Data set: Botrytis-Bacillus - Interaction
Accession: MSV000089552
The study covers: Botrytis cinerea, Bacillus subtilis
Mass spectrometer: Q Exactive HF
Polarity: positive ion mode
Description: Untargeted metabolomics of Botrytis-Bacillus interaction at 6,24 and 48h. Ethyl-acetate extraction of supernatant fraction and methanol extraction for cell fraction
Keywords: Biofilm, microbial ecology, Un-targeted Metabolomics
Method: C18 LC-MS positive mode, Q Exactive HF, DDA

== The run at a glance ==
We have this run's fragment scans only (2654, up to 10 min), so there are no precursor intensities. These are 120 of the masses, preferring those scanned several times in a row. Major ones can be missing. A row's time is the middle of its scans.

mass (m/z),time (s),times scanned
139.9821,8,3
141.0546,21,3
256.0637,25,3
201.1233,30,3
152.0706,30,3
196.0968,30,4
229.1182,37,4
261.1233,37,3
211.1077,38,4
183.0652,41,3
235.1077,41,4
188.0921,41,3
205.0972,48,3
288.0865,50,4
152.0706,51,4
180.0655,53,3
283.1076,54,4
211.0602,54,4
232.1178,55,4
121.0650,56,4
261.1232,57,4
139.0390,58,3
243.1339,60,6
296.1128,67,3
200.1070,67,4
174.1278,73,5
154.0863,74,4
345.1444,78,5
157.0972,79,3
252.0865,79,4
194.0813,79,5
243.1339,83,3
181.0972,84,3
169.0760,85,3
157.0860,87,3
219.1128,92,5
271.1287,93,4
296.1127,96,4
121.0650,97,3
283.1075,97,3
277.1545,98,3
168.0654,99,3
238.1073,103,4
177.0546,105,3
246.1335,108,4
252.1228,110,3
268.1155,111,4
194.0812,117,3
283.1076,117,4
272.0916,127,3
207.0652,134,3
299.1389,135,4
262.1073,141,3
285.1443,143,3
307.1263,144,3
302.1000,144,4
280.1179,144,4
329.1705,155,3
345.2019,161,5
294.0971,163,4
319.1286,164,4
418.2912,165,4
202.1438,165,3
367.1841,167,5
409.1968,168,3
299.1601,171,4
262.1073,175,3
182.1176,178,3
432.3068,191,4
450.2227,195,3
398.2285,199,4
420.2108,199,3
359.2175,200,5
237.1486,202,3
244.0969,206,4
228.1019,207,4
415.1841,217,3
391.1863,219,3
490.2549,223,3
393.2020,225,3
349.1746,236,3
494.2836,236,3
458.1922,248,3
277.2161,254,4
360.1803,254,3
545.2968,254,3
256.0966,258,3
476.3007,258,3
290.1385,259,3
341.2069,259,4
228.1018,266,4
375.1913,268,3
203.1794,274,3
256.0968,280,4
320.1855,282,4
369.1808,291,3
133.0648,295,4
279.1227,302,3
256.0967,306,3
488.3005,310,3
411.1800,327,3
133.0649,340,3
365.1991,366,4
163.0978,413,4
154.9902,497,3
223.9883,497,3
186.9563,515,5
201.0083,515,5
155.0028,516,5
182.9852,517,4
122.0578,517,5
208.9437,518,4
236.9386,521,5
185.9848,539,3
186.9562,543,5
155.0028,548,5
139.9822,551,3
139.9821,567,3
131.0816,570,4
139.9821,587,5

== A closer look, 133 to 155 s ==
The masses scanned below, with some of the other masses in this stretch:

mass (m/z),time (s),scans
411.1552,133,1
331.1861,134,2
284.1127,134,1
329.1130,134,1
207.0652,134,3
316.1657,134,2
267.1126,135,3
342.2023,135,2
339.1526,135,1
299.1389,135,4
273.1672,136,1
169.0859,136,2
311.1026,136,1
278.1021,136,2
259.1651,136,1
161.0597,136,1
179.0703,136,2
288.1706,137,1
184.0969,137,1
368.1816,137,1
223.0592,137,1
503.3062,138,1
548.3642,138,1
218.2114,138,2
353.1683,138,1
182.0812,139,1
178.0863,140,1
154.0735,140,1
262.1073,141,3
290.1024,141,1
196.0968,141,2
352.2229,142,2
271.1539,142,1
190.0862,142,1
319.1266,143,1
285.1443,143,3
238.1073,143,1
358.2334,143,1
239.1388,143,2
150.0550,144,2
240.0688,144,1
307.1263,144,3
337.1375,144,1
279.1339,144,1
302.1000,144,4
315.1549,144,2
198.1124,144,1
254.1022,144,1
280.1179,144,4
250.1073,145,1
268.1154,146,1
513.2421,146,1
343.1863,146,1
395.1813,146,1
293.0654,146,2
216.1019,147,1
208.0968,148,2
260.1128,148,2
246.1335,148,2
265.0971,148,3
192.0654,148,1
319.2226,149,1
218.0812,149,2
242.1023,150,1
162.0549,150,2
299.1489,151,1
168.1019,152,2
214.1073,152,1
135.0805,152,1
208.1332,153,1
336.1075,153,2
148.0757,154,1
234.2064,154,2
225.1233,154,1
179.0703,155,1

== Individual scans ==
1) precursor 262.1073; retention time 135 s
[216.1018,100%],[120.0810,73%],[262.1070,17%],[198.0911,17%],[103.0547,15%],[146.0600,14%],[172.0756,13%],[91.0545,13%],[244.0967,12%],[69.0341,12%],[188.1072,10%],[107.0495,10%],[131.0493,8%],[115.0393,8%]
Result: Ion formula C14H16NO4+; adduct and structure open.
Fragment ions: 69.0341 C4H5O+; 91.0545 C7H7+; 103.0547 C8H7+; 107.0495 C7H7O+; 115.0393 C5H7O3+; 120.0810 C8H10N+; 131.0493 C9H7O+; 146.0600 C9H8NO+; 172.0756 C11H10NO+ (loss of C3H6O3); 188.1072 C12H14NO+ (loss of C2H2O3); 198.0911 C13H12NO+ (loss of CH2O2 + H2O); 216.1018 C13H14NO2+ (loss of CH2O2); 244.0967 C14H14NO3+ (loss of H2O); 262.1070 C14H16NO4+ (precursor)
Structure candidates for C14H15NO4 [M+H]+, most likely first: CC1CC(=O)N(C(Cc2ccccc2)C(=O)O)C1=O 16%; something else 84%

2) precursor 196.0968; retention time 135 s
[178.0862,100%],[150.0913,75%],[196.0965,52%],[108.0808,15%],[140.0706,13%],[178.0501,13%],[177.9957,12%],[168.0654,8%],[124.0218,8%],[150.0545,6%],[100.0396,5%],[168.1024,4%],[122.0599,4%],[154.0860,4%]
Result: Ion formula C10H14NO3+; adduct and structure open.
Fragment ions: 100.0396 C4H6NO2+ (loss of C6H8O); 108.0808 C7H10N+ (loss of C3H4O3); 122.0599 C7H8NO+ (loss of C3H6O2); 140.0706 C7H10NO2+ (loss of C3H4O); 150.0545 C8H8NO2+ (loss of C2H6O); 150.0913 C9H12NO+ (loss of CH2O2); 168.0654 C8H10NO3+ (loss of C2H4); 168.1024 C9H14NO2+ (loss of CO); 178.0862 C10H12NO2+ (loss of H2O); 196.0965 C10H14NO3+ (precursor)

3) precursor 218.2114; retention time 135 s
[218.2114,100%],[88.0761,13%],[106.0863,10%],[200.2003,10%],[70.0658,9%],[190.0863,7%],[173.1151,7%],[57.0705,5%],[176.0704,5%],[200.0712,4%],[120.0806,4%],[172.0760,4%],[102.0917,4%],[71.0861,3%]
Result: Likely formula C12H27NO2 ([M+H]+, ion C12H28NO2+).
Fragment ions: 57.0705 C4H9+; 70.0658 C4H8N+; 71.0861 C5H11+; 88.0761 C4H10NO+; 102.0917 C5H12NO+; 106.0863 C4H12NO2+; 200.2003 C12H26NO+ (loss of H2O); 218.2114 C12H28NO2+ (precursor)
Structure candidates, most likely first: 2-[2-hydroxyethyl(octyl)amino]ethanol, CCCCCCCCN(CCO)CCO as [M+H]+ 34%; Dodecanoic acid, CCCCCCCCCCCC(=O)O as [M+NH4]+ 31%; something else 35%

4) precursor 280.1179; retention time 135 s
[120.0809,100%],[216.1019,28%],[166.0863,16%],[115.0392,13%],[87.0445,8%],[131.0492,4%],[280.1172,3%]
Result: Level 3: related to the [M+H]+ ion of a known compound, CCC(=O)NC(Cc1ccccc1)C(=O)O, with +C2H2O2 (+58.0055 Da). (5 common, 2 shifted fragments) Formula C14H17NO5, [M+H]+. The scaffold is a hypothesis.
Fragment ions: 115.0392 C5H7O3+; 120.0809 C8H10N+; 131.0492 C9H7O+; 166.0863 C9H12NO2+; 280.1172 C14H18NO5+ (precursor)

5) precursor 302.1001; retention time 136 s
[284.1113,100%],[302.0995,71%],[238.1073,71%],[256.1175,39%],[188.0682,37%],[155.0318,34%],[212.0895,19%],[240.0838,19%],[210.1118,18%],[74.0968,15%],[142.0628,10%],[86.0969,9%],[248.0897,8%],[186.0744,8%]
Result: Comes out with scan 4, and the two masses fit one molecule, C14H17NO5, as [M+H]+ there and [M+Na]+ here. So this ion is probably C14H17NNaO5+.

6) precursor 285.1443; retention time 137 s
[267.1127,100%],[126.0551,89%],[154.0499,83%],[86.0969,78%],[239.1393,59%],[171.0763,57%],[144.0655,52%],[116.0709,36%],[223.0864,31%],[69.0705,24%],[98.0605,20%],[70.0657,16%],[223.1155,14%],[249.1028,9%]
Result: Tentative composition C13H21N2O5+.
Fragment ions: 69.0705 C5H9+; 70.0657 C4H8N+; 86.0969 C5H12N+; 98.0605 C5H8NO+; 116.0709 C5H10NO2+; 126.0551 C6H8NO2+; 144.0655 C6H10NO3+; 154.0499 C7H8NO3+; 171.0763 C7H11N2O3+; 239.1393 C12H19N2O3+ (loss of CH2O2)
Structure candidates for C13H20N2O5 [M+H]+, most likely first: CCC(C)C(NC(=O)CCN1C(=O)CCC1=O)C(=O)O 6%; CCC(C)C(NC(=O)C(C)N1C(=O)CCC1=O)C(=O)O 4%; something else 90%

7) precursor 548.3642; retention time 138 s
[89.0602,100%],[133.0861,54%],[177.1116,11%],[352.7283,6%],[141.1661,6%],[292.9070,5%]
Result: Likely formula C24H50O12 ([M+NH4]+, ion C24H54NO12+).
Fragment ions: 89.0602 C4H9O2+; 133.0861 C6H13O3+; 177.1116 C8H17O4+
Structure candidates for C24H50O12 [M+NH4]+, most likely first: CCOCCOCCOCCOCCOCCOCCOCCOCCOCCOCCOCCO (in silico) 13%; something else 87%

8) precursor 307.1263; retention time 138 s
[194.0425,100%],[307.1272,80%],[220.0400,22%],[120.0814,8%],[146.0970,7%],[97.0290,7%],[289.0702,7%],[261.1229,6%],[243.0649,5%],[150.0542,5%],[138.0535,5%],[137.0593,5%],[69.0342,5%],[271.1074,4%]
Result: Tentative composition C13H20N2NaO5+.
Fragment ions: 69.0342 C4H5O+; 97.0290 C5H5O2+; 120.0814 C8H10N+; 137.0593 C8H9O2+; 138.0535 C5H9NNaO2+; 146.0970 C10H12N+; 194.0425 C7H9NNaO4+; 307.1272 C13H20N2NaO5+ (precursor)

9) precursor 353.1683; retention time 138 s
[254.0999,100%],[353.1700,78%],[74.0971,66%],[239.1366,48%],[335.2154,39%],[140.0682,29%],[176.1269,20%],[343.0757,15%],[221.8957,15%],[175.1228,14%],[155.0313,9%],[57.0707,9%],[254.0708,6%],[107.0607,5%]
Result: Likely formula C15H26N2O6 ([M+Na]+, ion C15H26N2NaO6+). Class: Carboxylic acids and derivatives. Another ion of the same compound would help confirm this.
Fragment ions: 57.0707 C4H9+; 74.0971 C4H12N+; 107.0607 C6H7N2+; 140.0682 C5H11NNaO2+; 155.0313 C5H8NaO4+; 175.1228 C11H15N2+; 239.1366 C10H20N2NaO3+; 254.0999 C10H17NNaO5+ (loss of C5H9NO); 353.1700 C15H26N2NaO6+ (precursor)

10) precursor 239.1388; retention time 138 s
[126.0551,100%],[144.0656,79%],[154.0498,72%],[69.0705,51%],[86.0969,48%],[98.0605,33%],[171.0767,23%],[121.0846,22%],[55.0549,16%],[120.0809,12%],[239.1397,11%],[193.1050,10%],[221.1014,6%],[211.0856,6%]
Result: Tentative composition C12H19N2O3+.
Fragment ions: 55.0549 C4H7+; 69.0705 C5H9+; 86.0969 C5H12N+; 98.0605 C5H8NO+; 120.0809 C8H10N+; 126.0551 C6H8NO2+; 144.0656 C6H10NO3+ (loss of C6H9N); 154.0498 C7H8NO3+ (loss of C5H11N); 171.0767 C7H11N2O3+ (loss of C5H8); 239.1397 C12H19N2O3+ (precursor)

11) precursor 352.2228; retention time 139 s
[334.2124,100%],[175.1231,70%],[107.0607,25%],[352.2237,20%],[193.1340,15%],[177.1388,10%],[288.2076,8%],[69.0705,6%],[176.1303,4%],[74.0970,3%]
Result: Likely formula C18H29N3O4 ([M+H]+, ion C18H30N3O4+). Class: Carboxylic acids and derivatives.
Fragment ions: 69.0705 C5H9+; 107.0607 C6H7N2+; 175.1231 C11H15N2+; 177.1388 C11H17N2+; 193.1340 C11H17N2O+; 288.2076 C17H26N3O+ (loss of CH2O2 + H2O); 334.2124 C18H28N3O3+ (loss of H2O); 352.2237 C18H30N3O4+ (precursor)

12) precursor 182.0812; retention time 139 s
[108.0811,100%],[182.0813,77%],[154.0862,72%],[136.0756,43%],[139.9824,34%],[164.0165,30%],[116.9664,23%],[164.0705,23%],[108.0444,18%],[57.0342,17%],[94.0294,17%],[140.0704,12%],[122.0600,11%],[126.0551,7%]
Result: Likely formula C9H11NO3 ([M+H]+, ion C9H12NO3+).
Fragment ions: 57.0342 C3H5O+; 94.0294 C5H4NO+ (loss of C4H8O2); 108.0444 C6H6NO+ (loss of C3H6O2); 108.0811 C7H10N+ (loss of C2H2O3); 122.0600 C7H8NO+ (loss of C2H4O2); 126.0551 C6H8NO2+ (loss of C3H4O); 136.0756 C8H10NO+ (loss of CH2O2); 140.0704 C7H10NO2+ (loss of C2H2O); 154.0862 C8H12NO2+ (loss of CO); 164.0705 C9H10NO2+ (loss of H2O); 182.0813 C9H12NO3+ (precursor)

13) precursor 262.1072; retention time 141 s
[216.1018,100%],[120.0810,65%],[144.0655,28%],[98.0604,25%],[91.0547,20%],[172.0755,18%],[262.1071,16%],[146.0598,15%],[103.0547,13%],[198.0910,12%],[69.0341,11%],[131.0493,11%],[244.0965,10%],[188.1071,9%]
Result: Elutes with scan 4, and the two masses fit one molecule, C14H17NO5, as [M+H]+ there and [M+H-H2O]+ here. The ion is then C14H16NO4+.
Fragment ions: 69.0341 C4H5O+; 91.0547 C7H7+; 98.0604 C5H8NO+; 103.0547 C8H7+; 120.0810 C8H10N+; 131.0493 C9H7O+; 144.0655 C6H10NO3+; 146.0598 C9H8NO+; 172.0755 C11H10NO+ (loss of C3H6O3); 188.1071 C12H14NO+ (loss of C2H2O3); 198.0910 C13H12NO+ (loss of CH2O2 + H2O); 216.1018 C13H14NO2+ (loss of CH2O2); 244.0965 C14H14NO3+ (loss of H2O); 262.1071 C14H16NO4+ (precursor)
Structure candidates for C14H15NO4 [M+H]+, most likely first: CC1CC(=O)N(C(Cc2ccccc2)C(=O)O)C1=O 15%; something else 85%

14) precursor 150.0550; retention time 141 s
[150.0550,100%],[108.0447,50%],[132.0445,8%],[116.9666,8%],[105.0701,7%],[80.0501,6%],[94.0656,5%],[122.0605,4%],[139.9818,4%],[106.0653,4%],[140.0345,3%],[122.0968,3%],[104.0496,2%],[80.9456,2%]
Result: Ion formula C8H8NO2+; adduct and structure open.
Fragment ions: 80.0501 C5H6N+ (loss of C3H2O2); 94.0656 C6H8N+ (loss of C2O2); 106.0653 C7H8N+ (loss of CO2); 108.0447 C6H6NO+ (loss of C2H2O); 122.0605 C7H8NO+ (loss of CO); 132.0445 C8H6NO+ (loss of H2O); 150.0550 C8H8NO2+ (precursor)

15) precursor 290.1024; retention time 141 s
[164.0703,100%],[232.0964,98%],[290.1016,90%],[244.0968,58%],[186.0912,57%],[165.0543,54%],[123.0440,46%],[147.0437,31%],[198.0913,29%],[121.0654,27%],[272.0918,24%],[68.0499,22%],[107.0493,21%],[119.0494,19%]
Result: Ion formula C15H16NO5+; adduct and structure open.
Fragment ions: 68.0499 C4H6N+; 107.0493 C7H7O+; 119.0494 C8H7O+; 121.0654 C8H9O+; 123.0440 C7H7O2+; 147.0437 C9H7O2+; 164.0703 C9H10NO2+; 165.0543 C9H9O3+; 186.0912 C12H12NO+; 198.0913 C13H12NO+ (loss of C2H4O4); 232.0964 C13H14NO3+ (loss of C2H2O2); 244.0968 C14H14NO3+ (loss of CH2O2); 272.0918 C15H14NO4+ (loss of H2O); 290.1016 C15H16NO5+ (precursor)

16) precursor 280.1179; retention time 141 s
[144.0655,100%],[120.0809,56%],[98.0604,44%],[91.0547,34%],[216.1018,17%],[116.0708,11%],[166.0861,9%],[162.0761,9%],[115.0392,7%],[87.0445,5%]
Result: Likely formula C14H17NO5 ([M+H]+, ion C14H18NO5+).
Fragment ions: 87.0445 C4H7O2+; 91.0547 C7H7+; 98.0604 C5H8NO+; 115.0392 C5H7O3+; 116.0708 C5H10NO2+; 120.0809 C8H10N+; 144.0655 C6H10NO3+; 162.0761 C6H12NO4+; 166.0861 C9H12NO2+; 216.1018 C13H14NO2+ (loss of CH2O2 + H2O)
Structure candidates for C14H17NO5 [M+H]+, most likely first: 2-[(2-phenylacetyl)amino]hexanedioic acid, O=C(O)CCCC(NC(=O)Cc1ccccc1)C(=O)O 17%; 5-[[(1S)-1-carboxy-2-phenylethyl]amino]-5-oxopentanoic acid, O=C(O)CCCC(=O)NC(Cc1ccccc1)C(=O)O 3%; something else 80%

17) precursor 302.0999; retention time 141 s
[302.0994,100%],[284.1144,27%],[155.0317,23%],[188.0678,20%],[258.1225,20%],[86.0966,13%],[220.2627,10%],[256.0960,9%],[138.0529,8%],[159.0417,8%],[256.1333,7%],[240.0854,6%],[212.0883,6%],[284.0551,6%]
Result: Elutes with scan 4, and the two masses fit one molecule, C14H17NO5, as [M+H]+ there and [M+Na]+ here. That would make the ion C14H17NNaO5+.

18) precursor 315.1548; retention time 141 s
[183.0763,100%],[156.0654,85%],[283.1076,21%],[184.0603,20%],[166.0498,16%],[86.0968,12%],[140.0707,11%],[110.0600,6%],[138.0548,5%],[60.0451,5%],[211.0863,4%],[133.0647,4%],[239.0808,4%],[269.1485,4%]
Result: Tentative composition C14H23N2O6+.
Fragment ions: 60.0451 C2H6NO+; 86.0968 C5H12N+; 110.0600 C6H8NO+; 133.0647 C9H9O+; 138.0548 C7H8NO2+; 140.0707 C7H10NO2+; 156.0654 C7H10NO3+; 166.0498 C8H8NO3+; 183.0763 C8H11N2O3+; 184.0603 C8H10NO4+; 211.0863 C13H11N2O+

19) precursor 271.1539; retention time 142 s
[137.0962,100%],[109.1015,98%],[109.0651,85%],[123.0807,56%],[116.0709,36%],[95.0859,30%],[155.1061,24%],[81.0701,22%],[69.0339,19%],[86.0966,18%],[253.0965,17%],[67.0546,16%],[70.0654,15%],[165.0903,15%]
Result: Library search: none. No formula scored well. Precursor loses C6H10O5 to 109.1015. Fragments with one fitting formula: 137.0962 C9H13O+, 123.0807 C8H11O+, 109.1015 C8H13+, 109.0651 C7H9O+, 95.0859 C7H11+, 86.0966 C5H12N+, 81.0701 C6H9+, 70.0654 C4H8N+, 69.0339 C4H5O+, 67.0546 C5H7+.

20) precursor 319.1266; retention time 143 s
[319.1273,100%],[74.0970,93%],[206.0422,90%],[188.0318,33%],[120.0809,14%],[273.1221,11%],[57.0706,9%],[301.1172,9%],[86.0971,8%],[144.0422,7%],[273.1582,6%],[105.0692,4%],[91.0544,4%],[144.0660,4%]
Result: Tentative composition C14H20N2NaO5+. Another ion of the same compound would help confirm this.
Fragment ions: 57.0706 C4H9+; 74.0970 C4H12N+; 86.0971 C5H12N+; 91.0544 C7H7+; 105.0692 C8H9+; 120.0809 C8H10N+; 144.0422 C7H7NNaO+; 144.0660 C6H10NO3+; 188.0318 C8H7NNaO3+; 206.0422 C8H9NNaO4+; 273.1221 C13H18N2NaO3+ (loss of CH2O2); 301.1172 C14H18N2NaO4+ (loss of H2O); 319.1273 C14H20N2NaO5+ (precursor)

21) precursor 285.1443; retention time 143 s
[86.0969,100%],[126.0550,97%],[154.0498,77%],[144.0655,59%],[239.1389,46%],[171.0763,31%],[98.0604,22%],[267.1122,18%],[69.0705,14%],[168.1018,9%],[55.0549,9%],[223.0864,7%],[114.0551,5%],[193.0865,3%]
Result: Tentative composition C13H21N2O5+.
Fragment ions: 55.0549 C4H7+; 69.0705 C5H9+; 86.0969 C5H12N+; 98.0604 C5H8NO+; 114.0551 C5H8NO2+; 126.0550 C6H8NO2+; 144.0655 C6H10NO3+; 154.0498 C7H8NO3+; 168.1018 C9H14NO2+; 171.0763 C7H11N2O3+; 239.1389 C12H19N2O3+ (loss of CH2O2)
Structure candidates for C13H20N2O5 [M+H]+, most likely first: CCC(C)C(NC(=O)CCN1C(=O)CCC1=O)C(=O)O 6%; CCC(C)C(NC(=O)C(C)N1C(=O)CCC1=O)C(=O)O 4%; something else 90%

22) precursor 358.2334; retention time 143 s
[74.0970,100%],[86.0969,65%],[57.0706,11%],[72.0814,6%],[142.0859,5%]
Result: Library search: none. Formula candidates: C17H32N3O5+ 0.71. The first would be C17H31N3O5 as [M+H]+. Under C17H32N3O5+: assigned product ions: 142.0859 C7H12NO2+, 86.0969 C5H12N+, 74.0970 C4H12N+, 72.0814 C4H10N+, 57.0706 C4H9+.

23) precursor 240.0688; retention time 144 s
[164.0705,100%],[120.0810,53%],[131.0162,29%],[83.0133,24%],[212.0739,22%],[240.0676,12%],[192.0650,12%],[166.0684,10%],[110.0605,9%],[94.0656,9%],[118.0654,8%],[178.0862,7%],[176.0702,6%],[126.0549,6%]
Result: Tentative composition C11H14NO3S+.
Fragment ions: 83.0133 C4H3O2+; 94.0656 C6H8N+; 110.0605 C6H8NO+; 118.0654 C8H8N+; 120.0810 C8H10N+; 126.0549 C6H8NO2+; 131.0162 C5H7O2S+; 164.0705 C9H10NO2+ (loss of C2H4OS); 166.0684 C9H12NS+ (loss of C2H2O3); 176.0702 C10H10NO2+ (loss of CH4OS); 178.0862 C10H12NO2+ (loss of CH2OS); 192.0650 C10H10NO3+ (loss of CH4S); 212.0739 C10H14NO2S+ (loss of CO); 240.0676 C11H14NO3S+ (precursor)
Structure candidates for C11H13NO3S [M+H]+, most likely first: CSCCC1C(=O)OCc2ccc(C=O)n21 10%; something else 90%

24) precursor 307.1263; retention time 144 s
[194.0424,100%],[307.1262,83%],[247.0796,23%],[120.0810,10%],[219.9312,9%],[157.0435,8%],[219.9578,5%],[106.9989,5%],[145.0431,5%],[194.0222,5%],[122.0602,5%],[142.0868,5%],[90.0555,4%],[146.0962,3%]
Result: Tentative composition C13H20N2NaO5+.
Fragment ions: 120.0810 C8H10N+; 122.0602 C7H8NO+; 142.0868 C7H12NO2+; 194.0424 C7H9NNaO4+; 307.1262 C13H20N2NaO5+ (precursor)

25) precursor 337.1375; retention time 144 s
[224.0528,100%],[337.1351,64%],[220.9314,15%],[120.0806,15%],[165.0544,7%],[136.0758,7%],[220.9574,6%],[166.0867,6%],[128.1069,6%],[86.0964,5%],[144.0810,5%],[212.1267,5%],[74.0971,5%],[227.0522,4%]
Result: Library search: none. No formula scored well. Fragments with one fitting formula: 166.0867 C9H12NO2+, 144.0810 C10H10N+, 136.0758 C8H10NO+, 128.1069 C7H14NO+, 120.0806 C8H10N+, 86.0964 C5H12N+.

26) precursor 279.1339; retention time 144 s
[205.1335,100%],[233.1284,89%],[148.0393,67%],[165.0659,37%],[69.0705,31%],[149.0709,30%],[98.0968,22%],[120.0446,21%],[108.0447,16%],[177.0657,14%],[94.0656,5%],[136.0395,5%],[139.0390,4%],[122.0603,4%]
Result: Tentative composition C14H19N2O4+.
Fragment ions: 69.0705 C5H9+; 94.0656 C6H8N+; 98.0968 C6H12N+; 108.0447 C6H6NO+; 120.0446 C7H6NO+; 122.0603 C7H8NO+; 136.0395 C7H6NO2+; 139.0390 C7H7O3+; 148.0393 C8H6NO2+; 149.0709 C8H9N2O+; 165.0659 C8H9N2O2+; 177.0657 C9H9N2O2+; 205.1335 C12H17N2O+ (loss of C2H2O3); 233.1284 C13H17N2O2+ (loss of CH2O2)

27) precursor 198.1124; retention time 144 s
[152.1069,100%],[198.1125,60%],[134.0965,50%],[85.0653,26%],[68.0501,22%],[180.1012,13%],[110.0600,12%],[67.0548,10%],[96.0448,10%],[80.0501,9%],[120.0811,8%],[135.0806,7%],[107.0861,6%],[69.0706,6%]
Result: Likely formula C10H15NO3 ([M+H]+, ion C10H16NO3+).
Fragment ions: 67.0548 C5H7+; 68.0501 C4H6N+; 69.0706 C5H9+; 80.0501 C5H6N+; 85.0653 C5H9O+; 96.0448 C5H6NO+; 107.0861 C8H11+ (loss of C2H5NO3); 110.0600 C6H8NO+ (loss of C4H8O2); 120.0811 C8H10N+ (loss of C2H6O3); 134.0965 C9H12N+ (loss of CH2O2 + H2O); 135.0806 C9H11O+ (loss of CH5NO2); 152.1069 C9H14NO+ (loss of CH2O2); 198.1125 C10H16NO3+ (precursor)
Structure candidates for C10H15NO3 [M+H]+, most likely first: O=C(O)C(O)CCCCn1cccc1 (in silico) 14%; something else 86%

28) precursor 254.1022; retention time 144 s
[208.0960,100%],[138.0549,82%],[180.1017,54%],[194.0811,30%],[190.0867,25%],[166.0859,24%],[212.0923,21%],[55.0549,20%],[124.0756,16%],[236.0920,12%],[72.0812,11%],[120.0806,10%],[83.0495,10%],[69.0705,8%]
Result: Likely formula C12H15NO5 ([M+H]+, ion C12H16NO5+).
Fragment ions: 55.0549 C4H7+; 69.0705 C5H9+; 72.0812 C4H10N+; 83.0495 C5H7O+; 120.0806 C8H10N+; 124.0756 C7H10NO+; 138.0549 C7H8NO2+; 166.0859 C9H12NO2+ (loss of C3H4O3); 180.1017 C10H14NO2+ (loss of C2H2O3); 190.0867 C11H12NO2+ (loss of CH2O2 + H2O); 194.0811 C10H12NO3+ (loss of C2H4O2); 212.0923 C10H14NO4+ (loss of C2H2O); 236.0920 C12H14NO4+ (loss of H2O)

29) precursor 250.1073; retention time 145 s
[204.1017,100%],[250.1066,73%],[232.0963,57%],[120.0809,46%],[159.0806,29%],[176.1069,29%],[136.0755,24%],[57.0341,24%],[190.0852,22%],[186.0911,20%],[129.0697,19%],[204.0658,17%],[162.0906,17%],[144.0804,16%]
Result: Likely formula C13H15NO4 ([M+H]+, ion C13H16NO4+).
Fragment ions: 57.0341 C3H5O+; 120.0809 C8H10N+; 129.0697 C10H9+; 136.0755 C8H10NO+; 144.0804 C10H10N+; 159.0806 C11H11O+ (loss of C2H5NO3); 176.1069 C11H14NO+ (loss of C2H2O3); 186.0911 C12H12NO+ (loss of CH2O2 + H2O); 204.0658 C11H10NO3+ (loss of C2H6O); 204.1017 C12H14NO2+ (loss of CH2O2); 232.0963 C13H14NO3+ (loss of H2O); 250.1066 C13H16NO4+ (precursor)
Structure candidates for C13H15NO4 [M+H]+, most likely first: 2-amino-3-[4-(2-oxobutanoyl)phenyl]propanoic acid, CCC(=O)C(=O)c1ccc(CC(N)C(=O)O)cc1 7%; 2-(2-oxobutanoylamino)-3-phenylpropanoic acid, CCC(=O)C(=O)NC(Cc1ccccc1)C(=O)O (in silico) 7%; something else 86%

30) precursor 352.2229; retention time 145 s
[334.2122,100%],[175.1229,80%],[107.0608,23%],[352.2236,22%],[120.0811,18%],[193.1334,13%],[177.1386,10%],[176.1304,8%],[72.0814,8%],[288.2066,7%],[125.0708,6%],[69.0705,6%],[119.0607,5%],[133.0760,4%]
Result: Likely formula C18H29N3O4 ([M+H]+, ion C18H30N3O4+). Class: Carboxylic acids and derivatives.
Fragment ions: 69.0705 C5H9+; 72.0814 C4H10N+; 107.0608 C6H7N2+; 119.0607 C7H7N2+; 120.0811 C8H10N+; 125.0708 C6H9N2O+; 133.0760 C8H9N2+; 175.1229 C11H15N2+; 177.1386 C11H17N2+; 193.1334 C11H17N2O+; 334.2122 C18H28N3O3+ (loss of H2O); 352.2236 C18H30N3O4+ (precursor)

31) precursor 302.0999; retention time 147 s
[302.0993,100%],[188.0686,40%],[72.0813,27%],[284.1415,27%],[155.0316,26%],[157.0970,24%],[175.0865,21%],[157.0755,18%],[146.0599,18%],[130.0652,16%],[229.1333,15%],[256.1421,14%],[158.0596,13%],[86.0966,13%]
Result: Appears at about the same time as scan 4, and the two masses fit one molecule, C14H17NO5, as [M+H]+ there and [M+Na]+ here. That would make the ion C14H17NNaO5+.
Fragment ions: 72.0813 C4H10N+; 86.0966 C5H12N+; 130.0652 C9H8N+; 146.0599 C9H8NO+; 155.0316 C5H8NaO4+; 158.0596 C10H8NO+; 188.0686 C9H11NNaO2+; 302.0993 C14H17NNaO5+ (precursor)

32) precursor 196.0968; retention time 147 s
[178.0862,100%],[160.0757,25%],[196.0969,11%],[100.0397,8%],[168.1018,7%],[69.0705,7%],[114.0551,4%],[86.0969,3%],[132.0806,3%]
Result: Likely formula C10H13NO3 ([M+H]+, ion C10H14NO3+).
Fragment ions: 69.0705 C5H9+; 100.0397 C4H6NO2+ (loss of C6H8O); 114.0551 C5H8NO2+ (loss of C5H6O); 160.0757 C10H10NO+ (loss of 2 H2O); 168.1018 C9H14NO2+ (loss of CO); 178.0862 C10H12NO2+ (loss of H2O); 196.0969 C10H14NO3+ (precursor)
Structure candidates for C10H13NO3 [M+H]+, most likely first: CCCNc1c(O)cccc1C(=O)O 10%; 2-(4-hydroxyanilino)butanoic acid, CCC(Nc1ccc(O)cc1)C(=O)O 4%; something else 86%

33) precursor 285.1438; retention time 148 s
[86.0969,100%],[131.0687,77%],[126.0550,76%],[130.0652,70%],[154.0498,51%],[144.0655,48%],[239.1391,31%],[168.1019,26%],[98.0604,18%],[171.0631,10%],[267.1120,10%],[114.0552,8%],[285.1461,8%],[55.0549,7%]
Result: Tentative composition C13H21N2O5+.
Fragment ions: 55.0549 C4H7+; 86.0969 C5H12N+; 98.0604 C5H8NO+; 114.0552 C5H8NO2+; 126.0550 C6H8NO2+; 130.0652 C9H8N+; 144.0655 C6H10NO3+; 154.0498 C7H8NO3+; 168.1019 C9H14NO2+; 239.1391 C12H19N2O3+ (loss of CH2O2); 285.1461 C13H21N2O5+ (precursor)

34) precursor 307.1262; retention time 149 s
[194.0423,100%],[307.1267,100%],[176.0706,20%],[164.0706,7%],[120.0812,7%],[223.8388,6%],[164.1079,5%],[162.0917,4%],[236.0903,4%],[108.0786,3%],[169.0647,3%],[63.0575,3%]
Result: Likely formula C13H20N2O5 ([M+Na]+, ion C13H20N2NaO5+).
Fragment ions: 120.0812 C8H10N+; 162.0917 C10H12NO+; 164.0706 C9H10NO2+; 164.1079 C10H14NO+; 176.0706 C10H10NO2+; 194.0423 C7H9NNaO4+; 236.0903 C10H15NNaO4+ (loss of C3H5NO); 307.1267 C13H20N2NaO5+ (precursor)
Structure candidates for C13H20N2O5 [M+Na]+, most likely first: CCC(C)C(NC(=O)CCN1C(=O)CCC1=O)C(=O)O 13%; CCC(C)C(NC(=O)CCc1cc(OC)no1)C(=O)O 6%; something else 81%

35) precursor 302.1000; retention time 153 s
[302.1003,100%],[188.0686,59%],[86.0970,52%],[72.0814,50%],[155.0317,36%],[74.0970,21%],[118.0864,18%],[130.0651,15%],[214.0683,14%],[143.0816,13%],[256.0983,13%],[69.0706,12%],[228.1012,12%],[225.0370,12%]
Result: This mass peaks at the same time as that of scan 4, and together they fit one molecule, C14H17NO5, as [M+H]+ there and [M+Na]+ here. The ion is then C14H17NNaO5+.
Fragment ions: 69.0706 C5H9+; 72.0814 C4H10N+; 74.0970 C4H12N+; 86.0970 C5H12N+; 118.0864 C5H12NO2+; 130.0651 C9H8N+; 155.0317 C5H8NaO4+; 188.0686 C9H11NNaO2+; 214.0683 C7H13NNaO5+ (loss of C7H4); 302.1003 C14H17NNaO5+ (precursor)

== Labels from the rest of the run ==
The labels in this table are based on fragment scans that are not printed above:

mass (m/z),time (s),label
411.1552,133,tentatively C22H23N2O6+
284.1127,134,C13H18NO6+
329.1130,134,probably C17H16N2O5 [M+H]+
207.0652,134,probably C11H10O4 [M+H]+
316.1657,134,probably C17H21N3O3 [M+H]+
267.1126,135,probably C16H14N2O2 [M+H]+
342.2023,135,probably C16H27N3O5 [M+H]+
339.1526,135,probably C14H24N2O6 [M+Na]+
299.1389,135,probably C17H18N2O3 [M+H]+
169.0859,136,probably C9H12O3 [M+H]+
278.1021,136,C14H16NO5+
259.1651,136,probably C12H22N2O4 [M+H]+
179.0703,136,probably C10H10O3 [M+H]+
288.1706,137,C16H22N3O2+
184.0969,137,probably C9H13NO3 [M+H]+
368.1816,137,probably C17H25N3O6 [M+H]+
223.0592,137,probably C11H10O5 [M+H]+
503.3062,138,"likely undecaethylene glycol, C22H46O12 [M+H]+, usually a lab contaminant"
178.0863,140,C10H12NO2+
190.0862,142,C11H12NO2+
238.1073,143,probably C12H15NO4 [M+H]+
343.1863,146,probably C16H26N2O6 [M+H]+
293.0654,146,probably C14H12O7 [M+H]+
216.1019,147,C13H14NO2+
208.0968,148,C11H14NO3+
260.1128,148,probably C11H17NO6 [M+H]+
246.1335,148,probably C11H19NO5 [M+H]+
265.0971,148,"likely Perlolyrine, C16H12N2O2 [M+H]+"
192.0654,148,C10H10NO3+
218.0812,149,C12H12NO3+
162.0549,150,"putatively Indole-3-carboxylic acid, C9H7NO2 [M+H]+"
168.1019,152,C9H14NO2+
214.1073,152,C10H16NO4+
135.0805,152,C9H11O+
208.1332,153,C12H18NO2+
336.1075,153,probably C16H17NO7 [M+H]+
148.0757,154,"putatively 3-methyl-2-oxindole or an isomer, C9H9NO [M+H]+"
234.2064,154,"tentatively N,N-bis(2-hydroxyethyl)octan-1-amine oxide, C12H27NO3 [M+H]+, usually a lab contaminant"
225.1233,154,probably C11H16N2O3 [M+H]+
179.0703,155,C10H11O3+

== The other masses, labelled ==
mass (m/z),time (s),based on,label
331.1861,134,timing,probably [M+H]+ of the molecule that gives 353.1683 (C15H26N2O6)
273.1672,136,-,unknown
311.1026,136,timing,probably [M+H-H2O]+ of the molecule that gives 329.1130 (C17H16N2O5)
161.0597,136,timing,probably [M+H-H2O]+ of the molecule that gives 179.0703 (C10H10O3)
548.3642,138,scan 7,probably C24H50O12 [M+NH4]+
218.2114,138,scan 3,probably C12H27NO2 [M+H]+
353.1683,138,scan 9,probably C15H26N2O6 [M+Na]+
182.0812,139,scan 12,probably C9H11NO3 [M+H]+
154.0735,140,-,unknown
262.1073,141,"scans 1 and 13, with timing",probably [M+H-H2O]+ of the molecule that gives 280.1179 (C14H17NO5)
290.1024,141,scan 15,C15H16NO5+
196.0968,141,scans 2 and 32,probably C10H13NO3 [M+H]+
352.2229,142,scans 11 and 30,probably C18H29N3O4 [M+H]+
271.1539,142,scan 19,unknown
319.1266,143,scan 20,tentatively C14H20N2NaO5+
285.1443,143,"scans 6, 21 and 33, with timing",probably [M+H]+ of the molecule that gives 307.1263 (C13H20N2O5)
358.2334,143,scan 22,unknown
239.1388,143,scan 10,tentatively C12H19N2O3+
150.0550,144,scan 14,C8H8NO2+
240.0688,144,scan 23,tentatively C11H14NO3S+
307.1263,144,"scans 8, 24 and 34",probably C13H20N2O5 [M+Na]+
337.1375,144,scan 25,unknown
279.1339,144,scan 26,tentatively C14H19N2O4+
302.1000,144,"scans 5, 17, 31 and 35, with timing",probably [M+Na]+ of the molecule that gives 280.1179 (C14H17NO5)
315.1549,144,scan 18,tentatively C14H23N2O6+
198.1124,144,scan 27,probably C10H15NO3 [M+H]+
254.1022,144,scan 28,probably C12H15NO5 [M+H]+
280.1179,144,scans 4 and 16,probably C14H17NO5 [M+H]+
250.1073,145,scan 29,probably C13H15NO4 [M+H]+
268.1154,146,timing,probably [M+Na]+ of the molecule that gives 246.1335 (C11H19NO5)
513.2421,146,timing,probably [2M+Na]+ of the molecule that gives 246.1335 (C11H19NO5)
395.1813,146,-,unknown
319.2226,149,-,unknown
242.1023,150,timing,probably [M+H-H2O]+ of the molecule that gives 260.1128 (C11H17NO6)
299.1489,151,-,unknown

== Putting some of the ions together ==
- At 134 s, 2 masses probably come from one molecule, C17H16N2O5: 329.1130 [M+H]+ and 311.1026 [M+H-H2O]+.
- At 136 s, 2 masses probably come from one molecule, C10H10O3: 179.0703 [M+H]+ and 161.0597 [M+H-H2O]+.
- At 138 s, 2 masses probably come from one molecule, C15H26N2O6: 353.1683 [M+Na]+ and 331.1861 [M+H]+.
- At 144 s, 2 masses probably come from one molecule, C13H20N2O5: 307.1263 [M+Na]+ and 285.1443 [M+H]+.
- At 144 s, 3 masses probably come from one molecule, C14H17NO5: 280.1179 [M+H]+, 302.1000 [M+Na]+ and 262.1073 [M+H-H2O]+.
- At 148 s, 2 masses probably come from one molecule, C11H17NO6: 260.1128 [M+H]+ and 242.1023 [M+H-H2O]+.
- At 148 s, 3 masses probably come from one molecule, C11H19NO5: 246.1335 [M+H]+, 268.1154 [M+Na]+ and 513.2421 [2M+Na]+.